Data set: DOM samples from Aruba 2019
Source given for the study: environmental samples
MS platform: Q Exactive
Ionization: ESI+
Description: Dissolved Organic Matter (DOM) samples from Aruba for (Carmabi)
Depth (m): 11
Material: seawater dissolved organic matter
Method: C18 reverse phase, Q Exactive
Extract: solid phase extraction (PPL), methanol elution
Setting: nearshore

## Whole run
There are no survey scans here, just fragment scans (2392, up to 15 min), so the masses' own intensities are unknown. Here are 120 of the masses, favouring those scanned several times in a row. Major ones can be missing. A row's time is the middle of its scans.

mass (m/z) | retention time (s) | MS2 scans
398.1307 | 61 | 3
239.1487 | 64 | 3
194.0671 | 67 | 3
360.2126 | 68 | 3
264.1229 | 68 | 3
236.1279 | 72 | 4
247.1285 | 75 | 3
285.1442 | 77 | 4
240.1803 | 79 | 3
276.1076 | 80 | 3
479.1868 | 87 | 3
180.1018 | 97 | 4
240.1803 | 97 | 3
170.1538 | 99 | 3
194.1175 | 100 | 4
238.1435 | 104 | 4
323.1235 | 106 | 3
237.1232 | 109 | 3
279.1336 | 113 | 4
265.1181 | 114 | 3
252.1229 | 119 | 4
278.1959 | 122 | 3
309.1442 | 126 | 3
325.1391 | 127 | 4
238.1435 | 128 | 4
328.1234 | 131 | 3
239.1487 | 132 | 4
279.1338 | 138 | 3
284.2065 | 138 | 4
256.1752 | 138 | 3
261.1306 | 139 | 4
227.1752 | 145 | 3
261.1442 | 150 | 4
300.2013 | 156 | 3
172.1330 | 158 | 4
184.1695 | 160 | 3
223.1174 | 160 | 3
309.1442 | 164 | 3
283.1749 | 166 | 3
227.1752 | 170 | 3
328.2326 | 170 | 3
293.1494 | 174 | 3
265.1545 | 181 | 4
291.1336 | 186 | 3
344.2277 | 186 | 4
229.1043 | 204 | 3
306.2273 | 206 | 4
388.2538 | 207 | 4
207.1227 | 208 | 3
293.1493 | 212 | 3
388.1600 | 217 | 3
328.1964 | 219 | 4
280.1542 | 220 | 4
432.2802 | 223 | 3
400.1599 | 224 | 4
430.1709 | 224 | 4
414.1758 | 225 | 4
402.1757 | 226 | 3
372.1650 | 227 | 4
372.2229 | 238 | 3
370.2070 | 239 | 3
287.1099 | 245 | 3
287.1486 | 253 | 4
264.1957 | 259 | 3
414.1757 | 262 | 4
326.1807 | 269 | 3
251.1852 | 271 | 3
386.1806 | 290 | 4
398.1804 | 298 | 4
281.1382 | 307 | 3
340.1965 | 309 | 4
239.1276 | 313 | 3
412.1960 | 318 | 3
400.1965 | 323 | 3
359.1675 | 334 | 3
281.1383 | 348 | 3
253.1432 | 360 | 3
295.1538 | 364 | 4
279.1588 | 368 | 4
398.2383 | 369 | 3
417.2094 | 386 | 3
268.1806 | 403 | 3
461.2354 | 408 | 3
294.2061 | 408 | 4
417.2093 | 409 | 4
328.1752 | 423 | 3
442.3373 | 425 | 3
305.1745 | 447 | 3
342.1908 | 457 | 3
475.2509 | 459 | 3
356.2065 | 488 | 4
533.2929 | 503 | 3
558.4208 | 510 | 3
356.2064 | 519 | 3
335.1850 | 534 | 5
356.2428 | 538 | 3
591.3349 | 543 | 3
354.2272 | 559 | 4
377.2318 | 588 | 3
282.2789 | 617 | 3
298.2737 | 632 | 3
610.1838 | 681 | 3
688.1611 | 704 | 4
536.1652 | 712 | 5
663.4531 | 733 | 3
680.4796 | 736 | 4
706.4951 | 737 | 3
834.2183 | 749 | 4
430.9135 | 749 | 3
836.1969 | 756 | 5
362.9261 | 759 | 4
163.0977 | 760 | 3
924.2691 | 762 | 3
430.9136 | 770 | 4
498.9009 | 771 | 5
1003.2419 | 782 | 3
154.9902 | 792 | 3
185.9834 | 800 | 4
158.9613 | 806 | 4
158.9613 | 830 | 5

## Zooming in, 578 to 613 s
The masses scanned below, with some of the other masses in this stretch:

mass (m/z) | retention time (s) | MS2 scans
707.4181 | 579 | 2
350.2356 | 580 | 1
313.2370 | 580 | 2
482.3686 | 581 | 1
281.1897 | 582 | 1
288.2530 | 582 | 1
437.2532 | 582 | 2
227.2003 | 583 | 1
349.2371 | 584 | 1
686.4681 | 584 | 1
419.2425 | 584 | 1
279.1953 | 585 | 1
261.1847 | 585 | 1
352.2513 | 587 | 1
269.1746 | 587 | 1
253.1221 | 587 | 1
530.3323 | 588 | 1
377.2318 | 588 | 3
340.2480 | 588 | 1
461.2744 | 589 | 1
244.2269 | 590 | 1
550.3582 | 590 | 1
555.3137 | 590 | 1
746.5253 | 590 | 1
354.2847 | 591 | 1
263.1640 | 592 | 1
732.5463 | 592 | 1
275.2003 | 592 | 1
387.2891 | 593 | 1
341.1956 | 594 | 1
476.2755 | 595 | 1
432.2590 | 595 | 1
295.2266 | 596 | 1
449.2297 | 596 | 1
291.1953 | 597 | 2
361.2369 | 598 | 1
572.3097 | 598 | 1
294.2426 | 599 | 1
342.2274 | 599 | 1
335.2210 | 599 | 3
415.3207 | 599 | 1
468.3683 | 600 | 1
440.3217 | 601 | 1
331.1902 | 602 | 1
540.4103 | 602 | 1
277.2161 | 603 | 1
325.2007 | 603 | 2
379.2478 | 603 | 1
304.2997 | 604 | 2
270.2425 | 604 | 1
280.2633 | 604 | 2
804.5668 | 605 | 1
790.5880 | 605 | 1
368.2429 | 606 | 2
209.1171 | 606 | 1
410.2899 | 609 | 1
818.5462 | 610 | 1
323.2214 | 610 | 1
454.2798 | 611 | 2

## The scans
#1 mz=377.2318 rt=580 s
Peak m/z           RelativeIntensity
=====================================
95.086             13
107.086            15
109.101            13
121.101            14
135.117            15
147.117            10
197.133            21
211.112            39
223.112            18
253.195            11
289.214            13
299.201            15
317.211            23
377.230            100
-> Mass differences fit C2H4O2 to 317.211. Formula candidates: C22H33O5+ 0.93. If C22H33O5+: assigned product ions: 317.211 C20H29O3+, 299.201 C20H27O2+, 253.195 C19H25+, 197.133 C15H17+, 147.117 C11H15+, 135.117 C10H15+, 121.101 C9H13+, 109.101 C8H13+, 107.086 C8H11+, 95.086 C7H11+. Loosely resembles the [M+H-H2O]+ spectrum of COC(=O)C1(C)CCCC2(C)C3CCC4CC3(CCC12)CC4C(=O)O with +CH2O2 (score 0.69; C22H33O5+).

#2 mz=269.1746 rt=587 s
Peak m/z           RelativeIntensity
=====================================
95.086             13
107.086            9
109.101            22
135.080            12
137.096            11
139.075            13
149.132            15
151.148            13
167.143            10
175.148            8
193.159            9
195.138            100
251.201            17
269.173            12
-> C15H25O4+; most likely C15H24O4 as [M+H]+. No structure assigned.
Peaks: 95.086 C7H11+; 107.086 C8H11+; 109.101 C8H13+; 135.080 C9H11O+; 137.096 C9H13O+; 139.075 C8H11O2+; 149.132 C11H17+; 151.148 C11H19+; 167.143 C11H19O+; 175.148 C13H19+; 193.159 C13H21O+; 195.138 C12H19O2+; 269.173 C15H25O4+ precursor

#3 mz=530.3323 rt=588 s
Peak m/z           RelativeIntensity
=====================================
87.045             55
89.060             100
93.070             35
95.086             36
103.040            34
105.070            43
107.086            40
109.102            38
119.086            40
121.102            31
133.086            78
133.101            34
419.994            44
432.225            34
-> Best ion formula, uncertain: C27H48NO9+.
Peaks: 87.045 C4H7O2+; 89.060 C4H9O2+; 93.070 C7H9+; 95.086 C7H11+; 103.040 C4H7O3+; 105.070 C8H9+; 107.086 C8H11+; 109.102 C8H13+; 119.086 C9H11+; 121.102 C9H13+; 133.086 C6H13O3+; 133.101 C10H13+

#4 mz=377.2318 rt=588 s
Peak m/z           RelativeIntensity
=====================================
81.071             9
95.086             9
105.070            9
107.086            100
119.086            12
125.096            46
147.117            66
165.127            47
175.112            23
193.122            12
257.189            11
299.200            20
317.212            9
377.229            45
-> Ion formula C22H33O5+; adduct and structure open.
Peaks: 81.071 C6H9+; 95.086 C7H11+; 105.070 C8H9+; 107.086 C8H11+; 119.086 C9H11+; 125.096 C8H13O+; 147.117 C11H15+; 165.127 C11H17O+; 175.112 C12H15O+; 193.122 C12H17O2+; 257.189 C18H25O+; 299.200 C20H27O2+; 317.212 C20H29O3+; 377.229 C22H33O5+ precursor

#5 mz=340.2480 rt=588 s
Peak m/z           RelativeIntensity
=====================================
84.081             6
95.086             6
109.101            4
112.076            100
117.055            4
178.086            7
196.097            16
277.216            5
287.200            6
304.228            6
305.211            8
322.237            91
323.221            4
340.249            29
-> Ion formula C19H34NO4+; adduct and structure open.
Peaks: 84.081 C5H10N+; 95.086 C7H11+; 109.101 C8H13+; 112.076 C6H10NO+; 178.086 C10H12NO2+; 196.097 C10H14NO3+; 277.216 C18H29O2+; 287.200 C19H27O2+; 304.228 C19H30NO2+; 305.211 C19H29O3+; 322.237 C19H32NO3+; 323.221 C19H31O4+; 340.249 C19H34NO4+ precursor

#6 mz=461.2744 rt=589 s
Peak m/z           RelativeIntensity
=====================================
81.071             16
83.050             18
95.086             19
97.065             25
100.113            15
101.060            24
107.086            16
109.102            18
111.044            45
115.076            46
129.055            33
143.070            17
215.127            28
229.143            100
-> C23H41O9+; most likely C23H40O9 as [M+H]+. No structure assigned.
Peaks: 81.071 C6H9+; 83.050 C5H7O+; 95.086 C7H11+; 97.065 C6H9O+; 101.060 C5H9O2+; 107.086 C8H11+; 109.102 C8H13+; 111.044 C6H7O2+; 115.076 C6H11O2+; 129.055 C6H9O3+; 143.070 C7H11O3+; 215.127 C11H19O4+; 229.143 C12H21O4+

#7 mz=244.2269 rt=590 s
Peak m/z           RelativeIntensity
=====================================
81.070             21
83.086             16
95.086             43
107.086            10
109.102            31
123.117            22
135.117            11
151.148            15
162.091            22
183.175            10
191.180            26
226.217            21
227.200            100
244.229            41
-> Tentatively the lipid NAE 12:0 (C14H29NO2, [M+H]+).
Peaks: 81.070 C6H9+; 83.086 C6H11+; 95.086 C7H11+; 107.086 C8H11+; 109.102 C8H13+; 123.117 C9H15+; 151.148 C11H19+; 183.175 C12H23O+; 191.180 C14H23+; 226.217 C14H28NO+; 227.200 C14H27O2+; 244.229 C14H30NO2+ precursor

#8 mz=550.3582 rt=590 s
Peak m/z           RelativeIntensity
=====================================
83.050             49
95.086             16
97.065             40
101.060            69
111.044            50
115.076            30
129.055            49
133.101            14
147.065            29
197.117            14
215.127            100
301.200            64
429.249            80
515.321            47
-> C27H52NO10+; most likely C27H48O10 as [M+NH4]+. No structure assigned.
Peaks: 83.050 C5H7O+; 95.086 C7H11+; 97.065 C6H9O+; 101.060 C5H9O2+; 111.044 C6H7O2+; 115.076 C6H11O2+; 129.055 C6H9O3+; 133.101 C10H13+; 147.065 C6H11O4+; 197.117 C11H17O3+; 215.127 C11H19O4+; 515.321 C27H47O9+

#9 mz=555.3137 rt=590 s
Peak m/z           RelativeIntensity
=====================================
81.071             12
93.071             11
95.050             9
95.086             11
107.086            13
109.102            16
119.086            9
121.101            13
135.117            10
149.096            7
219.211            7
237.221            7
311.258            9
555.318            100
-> Appears at about the same time as scan 8, and together they fit one molecule, C27H48O10, as [M+NH4]+ there and [M+Na]+ here. The ion is then C27H48NaO10+.
Peaks: 81.071 C6H9+; 93.071 C7H9+; 95.050 C6H7O+; 95.086 C7H11+; 107.086 C8H11+; 109.102 C8H13+; 119.086 C9H11+; 121.101 C9H13+; 135.117 C10H15+; 149.096 C10H13O+; 219.211 C16H27+; 237.221 C16H29O+; 311.258 C19H35O3+; 555.318 C27H48NaO10+ precursor

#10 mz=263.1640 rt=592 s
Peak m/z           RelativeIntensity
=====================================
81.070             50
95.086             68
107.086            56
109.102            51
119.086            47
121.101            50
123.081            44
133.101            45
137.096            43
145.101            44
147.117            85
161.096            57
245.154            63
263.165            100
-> Ion formula C16H23O3+; adduct and structure open.
Peaks: 81.070 C6H9+; 95.086 C7H11+; 107.086 C8H11+; 109.102 C8H13+; 119.086 C9H11+; 121.101 C9H13+; 123.081 C8H11O+; 133.101 C10H13+; 137.096 C9H13O+; 145.101 C11H13+; 147.117 C11H15+; 161.096 C11H13O+; 245.154 C16H21O2+; 263.165 C16H23O3+ precursor

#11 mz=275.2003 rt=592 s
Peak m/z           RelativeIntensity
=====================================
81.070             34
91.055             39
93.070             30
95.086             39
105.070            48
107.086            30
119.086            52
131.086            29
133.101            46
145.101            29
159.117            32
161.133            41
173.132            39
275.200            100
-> Ion formula C18H27O2+; adduct and structure open.
Peaks: 81.070 C6H9+; 91.055 C7H7+; 93.070 C7H9+; 95.086 C7H11+; 105.070 C8H9+; 107.086 C8H11+; 119.086 C9H11+; 131.086 C10H11+; 133.101 C10H13+; 145.101 C11H13+; 159.117 C12H15+; 161.133 C12H17+; 173.132 C13H17+; 275.200 C18H27O2+ precursor

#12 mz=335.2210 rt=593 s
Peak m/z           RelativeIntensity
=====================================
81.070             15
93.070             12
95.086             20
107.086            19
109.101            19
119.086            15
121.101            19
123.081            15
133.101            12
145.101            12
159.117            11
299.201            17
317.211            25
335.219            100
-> Mass differences fit H2O to 317.211, 2 H2O to 299.201. By mass alone: 159.117 C12H15+, 145.101 C11H13+, 133.101 C10H13+, 123.081 C8H11O+, 121.101 C9H13+, 119.086 C9H11+, 109.101 C8H13+, 107.086 C8H11+, 95.086 C7H11+, 93.070 C7H9+, 81.070 C6H9+.

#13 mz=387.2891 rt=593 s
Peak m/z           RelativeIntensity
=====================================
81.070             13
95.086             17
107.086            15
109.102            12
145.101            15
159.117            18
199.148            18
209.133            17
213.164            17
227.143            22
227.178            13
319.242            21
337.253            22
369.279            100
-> Ion formula C25H39O3+; adduct and structure open.
Peaks: 81.070 C6H9+; 95.086 C7H11+; 107.086 C8H11+; 109.102 C8H13+; 145.101 C11H13+; 159.117 C12H15+; 199.148 C15H19+; 209.133 C16H17+; 213.164 C16H21+; 227.143 C16H19O+; 319.242 C24H31+; 337.253 C24H33O+; 369.279 C25H37O2+

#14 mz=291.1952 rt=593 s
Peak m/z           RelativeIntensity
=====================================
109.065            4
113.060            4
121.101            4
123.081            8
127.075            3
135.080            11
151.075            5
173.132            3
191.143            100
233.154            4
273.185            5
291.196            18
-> Ion formula C18H27O3+; adduct and structure open.
Peaks: 109.065 C7H9O+; 123.081 C8H11O+; 135.080 C9H11O+; 151.075 C9H11O2+; 191.143 C13H19O+; 233.154 C15H21O2+; 273.185 C18H25O2+; 291.196 C18H27O3+ precursor

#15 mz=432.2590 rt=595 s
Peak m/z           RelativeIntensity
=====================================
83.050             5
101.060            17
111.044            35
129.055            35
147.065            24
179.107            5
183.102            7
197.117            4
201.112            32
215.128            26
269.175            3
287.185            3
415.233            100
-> C21H38NO8+; most likely C21H34O8 as [M+NH4]+. No structure assigned.
Peaks: 83.050 C5H7O+; 101.060 C5H9O2+; 111.044 C6H7O2+; 129.055 C6H9O3+; 147.065 C6H11O4+; 179.107 C11H15O2+; 183.102 C10H15O3+; 197.117 C11H17O3+; 201.112 C10H17O4+; 215.128 C11H19O4+; 415.233 C21H35O8+

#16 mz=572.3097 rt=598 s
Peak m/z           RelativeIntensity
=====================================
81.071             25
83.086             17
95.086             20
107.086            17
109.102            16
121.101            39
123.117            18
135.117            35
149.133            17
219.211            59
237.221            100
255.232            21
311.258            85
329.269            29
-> Probably SQMG 16:1, C25H46O11S, as [M+NH4]+.
Peaks: 81.071 C6H9+; 83.086 C6H11+; 95.086 C7H11+; 107.086 C8H11+; 109.102 C8H13+; 121.101 C9H13+; 123.117 C9H15+; 135.117 C10H15+; 149.133 C11H17+; 219.211 C16H27+; 237.221 C16H29O+; 255.232 C16H31O2+; 311.258 C19H35O3+; 329.269 C19H37O4+

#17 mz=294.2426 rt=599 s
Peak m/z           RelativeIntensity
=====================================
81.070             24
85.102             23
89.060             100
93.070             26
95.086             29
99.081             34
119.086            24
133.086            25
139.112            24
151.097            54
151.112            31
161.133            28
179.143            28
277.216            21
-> Ion formula C18H32NO2+; adduct and structure open.
Peaks: 81.070 C6H9+; 85.102 C6H13+; 93.070 C7H9+; 95.086 C7H11+; 99.081 C6H11O+; 119.086 C9H11+; 139.112 C9H15O+; 151.112 C10H15O+; 161.133 C12H17+; 179.143 C12H19O+; 277.216 C18H29O2+

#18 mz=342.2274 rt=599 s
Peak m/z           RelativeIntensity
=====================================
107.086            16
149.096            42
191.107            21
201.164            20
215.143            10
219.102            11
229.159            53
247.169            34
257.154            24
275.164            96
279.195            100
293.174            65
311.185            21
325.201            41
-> C18H32NO5+; most likely C18H28O5 as [M+NH4]+. No structure assigned.
Peaks: 107.086 C8H11+; 149.096 C10H13O+; 201.164 C15H21+; 215.143 C15H19O+; 229.159 C16H21O+; 247.169 C16H23O2+; 257.154 C17H21O2+; 275.164 C17H23O3+; 279.195 C17H27O3+; 293.174 C17H25O4+; 311.185 C17H27O5+; 325.201 C18H29O5+

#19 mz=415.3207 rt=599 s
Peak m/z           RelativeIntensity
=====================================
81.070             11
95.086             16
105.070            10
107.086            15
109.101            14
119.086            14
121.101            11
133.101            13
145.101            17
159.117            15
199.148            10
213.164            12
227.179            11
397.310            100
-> Ion formula C27H43O3+; adduct and structure open.
Peaks: 81.070 C6H9+; 95.086 C7H11+; 105.070 C8H9+; 107.086 C8H11+; 109.101 C8H13+; 119.086 C9H11+; 121.101 C9H13+; 133.101 C10H13+; 145.101 C11H13+; 159.117 C12H15+; 199.148 C15H19+; 213.164 C16H21+; 227.179 C17H23+; 397.310 C27H41O2+

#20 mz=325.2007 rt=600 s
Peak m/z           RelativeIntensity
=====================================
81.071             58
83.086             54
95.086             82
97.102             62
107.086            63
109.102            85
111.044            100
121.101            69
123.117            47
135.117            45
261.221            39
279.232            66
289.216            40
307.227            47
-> Comes out with scan 18, and the two masses fit one molecule, C18H28O5, as [M+NH4]+ there and [M+H]+ here. That would make the ion C18H29O5+.
Peaks: 81.071 C6H9+; 83.086 C6H11+; 95.086 C7H11+; 97.102 C7H13+; 107.086 C8H11+; 109.102 C8H13+; 111.044 C6H7O2+; 121.101 C9H13+; 123.117 C9H15+; 135.117 C10H15+

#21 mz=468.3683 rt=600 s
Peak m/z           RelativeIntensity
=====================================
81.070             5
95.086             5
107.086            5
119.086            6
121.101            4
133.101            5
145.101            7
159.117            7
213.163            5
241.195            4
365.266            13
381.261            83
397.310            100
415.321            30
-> Tentatively trihydroxycholestanoic acid, CC(CCCC(C)C1CCC2C3C(O)CC4CC(O)CCC4(C)C3CC(O)C12C)C(=O)O or a related isomer (C27H46O5, [M+NH4]+).
Peaks: 81.070 C6H9+; 95.086 C7H11+; 107.086 C8H11+; 119.086 C9H11+; 121.101 C9H13+; 133.101 C10H13+; 145.101 C11H13+; 159.117 C12H15+; 213.163 C16H21+; 241.195 C18H25+; 397.310 C27H41O2+; 415.321 C27H43O3+

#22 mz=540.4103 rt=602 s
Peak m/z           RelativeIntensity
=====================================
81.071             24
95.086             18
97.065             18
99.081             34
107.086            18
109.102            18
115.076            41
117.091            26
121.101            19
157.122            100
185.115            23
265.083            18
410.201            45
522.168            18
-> C27H58NO9+; most likely C27H54O9 as [M+NH4]+. No structure assigned.
Peaks: 81.071 C6H9+; 95.086 C7H11+; 97.065 C6H9O+; 99.081 C6H11O+; 107.086 C8H11+; 109.102 C8H13+; 115.076 C6H11O2+; 117.091 C6H13O2+; 121.101 C9H13+; 157.122 C9H17O2+
Candidates for C27H54O9 [M+NH4]+, with the chance of each: 0.12 C=CCOCC(C)OCC(C)OCC(C)OCC(C)OCC(C)OCC(C)OCC(C)OCC(C)O (in silico); 0.03 C=CCOC(C)COC(C)COC(C)COC(C)COC(C)COC(C)COC(C)COC(C)CO (in silico); 0.85 something else

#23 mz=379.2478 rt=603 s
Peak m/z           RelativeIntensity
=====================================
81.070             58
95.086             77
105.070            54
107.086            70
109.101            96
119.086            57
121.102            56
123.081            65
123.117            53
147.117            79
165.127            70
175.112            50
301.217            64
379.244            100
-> Tentative: 5-[5-(acetyloxymethyl)-1,2,4a-trimethyl-7-oxo-3,4,8,8a-tetrahydro-2H-naphthalen-1-yl]-3-methylpentanoic acid (C22H34O5, [M+H]+), CC(=O)OCC1=CC(=O)CC2C1(C)CCC(C)C2(C)CCC(C)CC(=O)O, or a close isomer.
Peaks: 81.070 C6H9+; 95.086 C7H11+; 105.070 C8H9+; 107.086 C8H11+; 109.101 C8H13+; 119.086 C9H11+; 121.102 C9H13+; 123.081 C8H11O+; 123.117 C9H15+; 147.117 C11H15+; 175.112 C12H15O+; 301.217 C20H29O2+

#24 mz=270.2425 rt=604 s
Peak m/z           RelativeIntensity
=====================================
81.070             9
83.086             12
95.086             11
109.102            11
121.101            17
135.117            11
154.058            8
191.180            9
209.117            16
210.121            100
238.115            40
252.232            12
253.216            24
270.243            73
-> Ion formula C16H32NO2+; adduct and structure open.

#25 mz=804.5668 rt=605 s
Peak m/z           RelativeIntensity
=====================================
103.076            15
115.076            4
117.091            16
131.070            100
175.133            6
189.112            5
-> C39H82NO15+; most likely C39H78O15 as [M+NH4]+. No structure assigned.
Peaks: 103.076 C5H11O2+; 117.091 C6H13O2+; 131.070 C6H11O3+; 175.133 C9H19O3+; 189.112 C9H17O4+
Candidates for C39H78O15 [M+NH4]+, with the chance of each: 0.07 CC(O)COC(C)COC(C)COC(C)COC(C)COC(C)COC(C)COC(C)COC(C)COC(C)COC(C)COC(C)COC(C)C(=O)O (in silico); 0.06 CC(O)COC(C)COC(C)COC(C)COC(C)COC(C)COC(C)COC(C)COC(C)COC(C)COC(C)COC(C)COCCC(=O)O; 0.87 something else

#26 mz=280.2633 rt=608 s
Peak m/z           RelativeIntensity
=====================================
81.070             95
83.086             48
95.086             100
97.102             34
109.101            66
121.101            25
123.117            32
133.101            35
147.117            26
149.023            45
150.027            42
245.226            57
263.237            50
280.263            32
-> Ion formula C18H34NO+; adduct and structure open.
Peaks: 81.070 C6H9+; 83.086 C6H11+; 95.086 C7H11+; 97.102 C7H13+; 109.101 C8H13+; 121.101 C9H13+; 123.117 C9H15+; 133.101 C10H13+; 147.117 C11H15+; 245.226 C18H29+; 263.237 C18H31O+; 280.263 C18H34NO+ precursor

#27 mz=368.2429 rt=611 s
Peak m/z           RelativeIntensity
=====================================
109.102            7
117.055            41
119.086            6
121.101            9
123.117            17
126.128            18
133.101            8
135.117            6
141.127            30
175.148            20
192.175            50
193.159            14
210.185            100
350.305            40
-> Ion formula C20H34NO5+; adduct and structure open.
Peaks: 109.102 C8H13+; 117.055 C5H9O3+; 119.086 C9H11+; 121.101 C9H13+; 123.117 C9H15+; 133.101 C10H13+; 135.117 C10H15+; 141.127 C9H17O+; 175.148 C13H19+; 192.175 C13H22N+; 193.159 C13H21O+; 210.185 C13H24NO+

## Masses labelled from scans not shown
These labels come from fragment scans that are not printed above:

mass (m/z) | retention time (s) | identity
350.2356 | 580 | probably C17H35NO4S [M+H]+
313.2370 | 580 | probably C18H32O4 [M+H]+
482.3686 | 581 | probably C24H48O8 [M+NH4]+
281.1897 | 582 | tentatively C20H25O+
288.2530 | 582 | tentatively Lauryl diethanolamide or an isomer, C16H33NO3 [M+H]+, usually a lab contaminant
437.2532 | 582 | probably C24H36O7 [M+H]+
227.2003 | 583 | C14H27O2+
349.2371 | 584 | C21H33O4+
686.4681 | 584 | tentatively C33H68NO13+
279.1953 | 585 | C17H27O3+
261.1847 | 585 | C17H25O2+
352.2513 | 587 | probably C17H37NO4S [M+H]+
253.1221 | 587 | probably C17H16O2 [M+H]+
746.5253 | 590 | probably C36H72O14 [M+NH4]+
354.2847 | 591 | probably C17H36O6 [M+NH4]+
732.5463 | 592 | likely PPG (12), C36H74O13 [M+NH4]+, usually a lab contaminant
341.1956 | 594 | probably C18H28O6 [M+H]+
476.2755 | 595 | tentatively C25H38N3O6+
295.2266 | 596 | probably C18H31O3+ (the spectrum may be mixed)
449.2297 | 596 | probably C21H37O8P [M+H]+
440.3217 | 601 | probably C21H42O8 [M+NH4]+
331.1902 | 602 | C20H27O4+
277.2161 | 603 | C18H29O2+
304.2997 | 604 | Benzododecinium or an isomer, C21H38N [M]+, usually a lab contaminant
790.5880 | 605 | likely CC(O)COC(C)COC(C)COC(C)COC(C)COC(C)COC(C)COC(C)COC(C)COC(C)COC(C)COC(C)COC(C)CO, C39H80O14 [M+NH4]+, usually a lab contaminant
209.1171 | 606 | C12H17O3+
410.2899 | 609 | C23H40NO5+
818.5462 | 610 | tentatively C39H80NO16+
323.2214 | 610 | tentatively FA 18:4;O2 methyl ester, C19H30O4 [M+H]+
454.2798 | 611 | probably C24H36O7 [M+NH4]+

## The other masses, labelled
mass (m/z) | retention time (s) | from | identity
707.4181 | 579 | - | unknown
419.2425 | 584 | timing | probably [M+H-H2O]+ of the molecule that gives 437.2532 (C24H36O7)
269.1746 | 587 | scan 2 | probably C15H24O4 [M+H]+
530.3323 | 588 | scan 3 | tentatively C27H48NO9+
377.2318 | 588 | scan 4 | C22H33O5+
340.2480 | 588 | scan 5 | C19H34NO4+
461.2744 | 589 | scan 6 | probably C23H40O9 [M+H]+
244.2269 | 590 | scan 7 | tentatively NAE 12:0, C14H29NO2 [M+H]+
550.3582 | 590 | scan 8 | probably C27H48O10 [M+NH4]+
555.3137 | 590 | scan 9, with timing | probably [M+Na]+ of the molecule that gives 550.3582 (C27H48O10)
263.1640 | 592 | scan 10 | C16H23O3+
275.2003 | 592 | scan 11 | C18H27O2+
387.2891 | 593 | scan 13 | C25H39O3+
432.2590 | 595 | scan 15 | probably C21H34O8 [M+NH4]+
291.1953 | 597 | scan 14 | C18H27O3+
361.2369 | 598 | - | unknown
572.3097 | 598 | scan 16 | likely SQMG 16:1, C25H46O11S [M+NH4]+
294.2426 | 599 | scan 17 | C18H32NO2+
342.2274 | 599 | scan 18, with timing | probably [M+NH4]+ of the molecule that gives 325.2007 (C18H28O5)
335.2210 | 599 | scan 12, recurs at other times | unknown (perhaps background, or a peak's tail)
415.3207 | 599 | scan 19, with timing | probably [M+H-2H2O]+ of the molecule that gives 468.3683 (tentatively trihydroxycholestanoic acid or an isomer)
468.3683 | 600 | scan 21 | tentatively trihydroxycholestanoic acid or an isomer, C27H46O5 [M+NH4]+
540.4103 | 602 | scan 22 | probably C27H54O9 [M+NH4]+
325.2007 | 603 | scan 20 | probably C18H28O5 [M+H]+
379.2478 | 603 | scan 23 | tentatively 5-[5-(acetyloxymethyl)-1,2,4a-trimethyl-7-oxo-3,4,8,8a-tetrahydro-2H-naphthalen-1-yl]-3-methylpentanoic acid or an isomer, C22H34O5 [M+H]+
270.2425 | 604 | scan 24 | probably C16H32NO2+
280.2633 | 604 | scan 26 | C18H34NO+
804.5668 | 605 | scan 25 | probably C39H78O15 [M+NH4]+
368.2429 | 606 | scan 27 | C20H34NO5+

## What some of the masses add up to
- At 582 s, 2 masses probably come from one molecule, C24H36O7: 437.2532 [M+H]+ and 419.2425 [M+H-H2O]+.
- At 590 s, 2 masses probably come from one molecule, C27H48O10: 550.3582 [M+NH4]+ and 555.3137 [M+Na]+.
- At 600 s, 2 masses probably come from one molecule, tentatively trihydroxycholestanoic acid or an isomer (C27H46O5): 468.3683 [M+NH4]+ and 415.3207 [M+H-2H2O]+.
- At 603 s, 2 masses probably come from one molecule, C18H28O5: 325.2007 [M+H]+ and 342.2274 [M+NH4]+.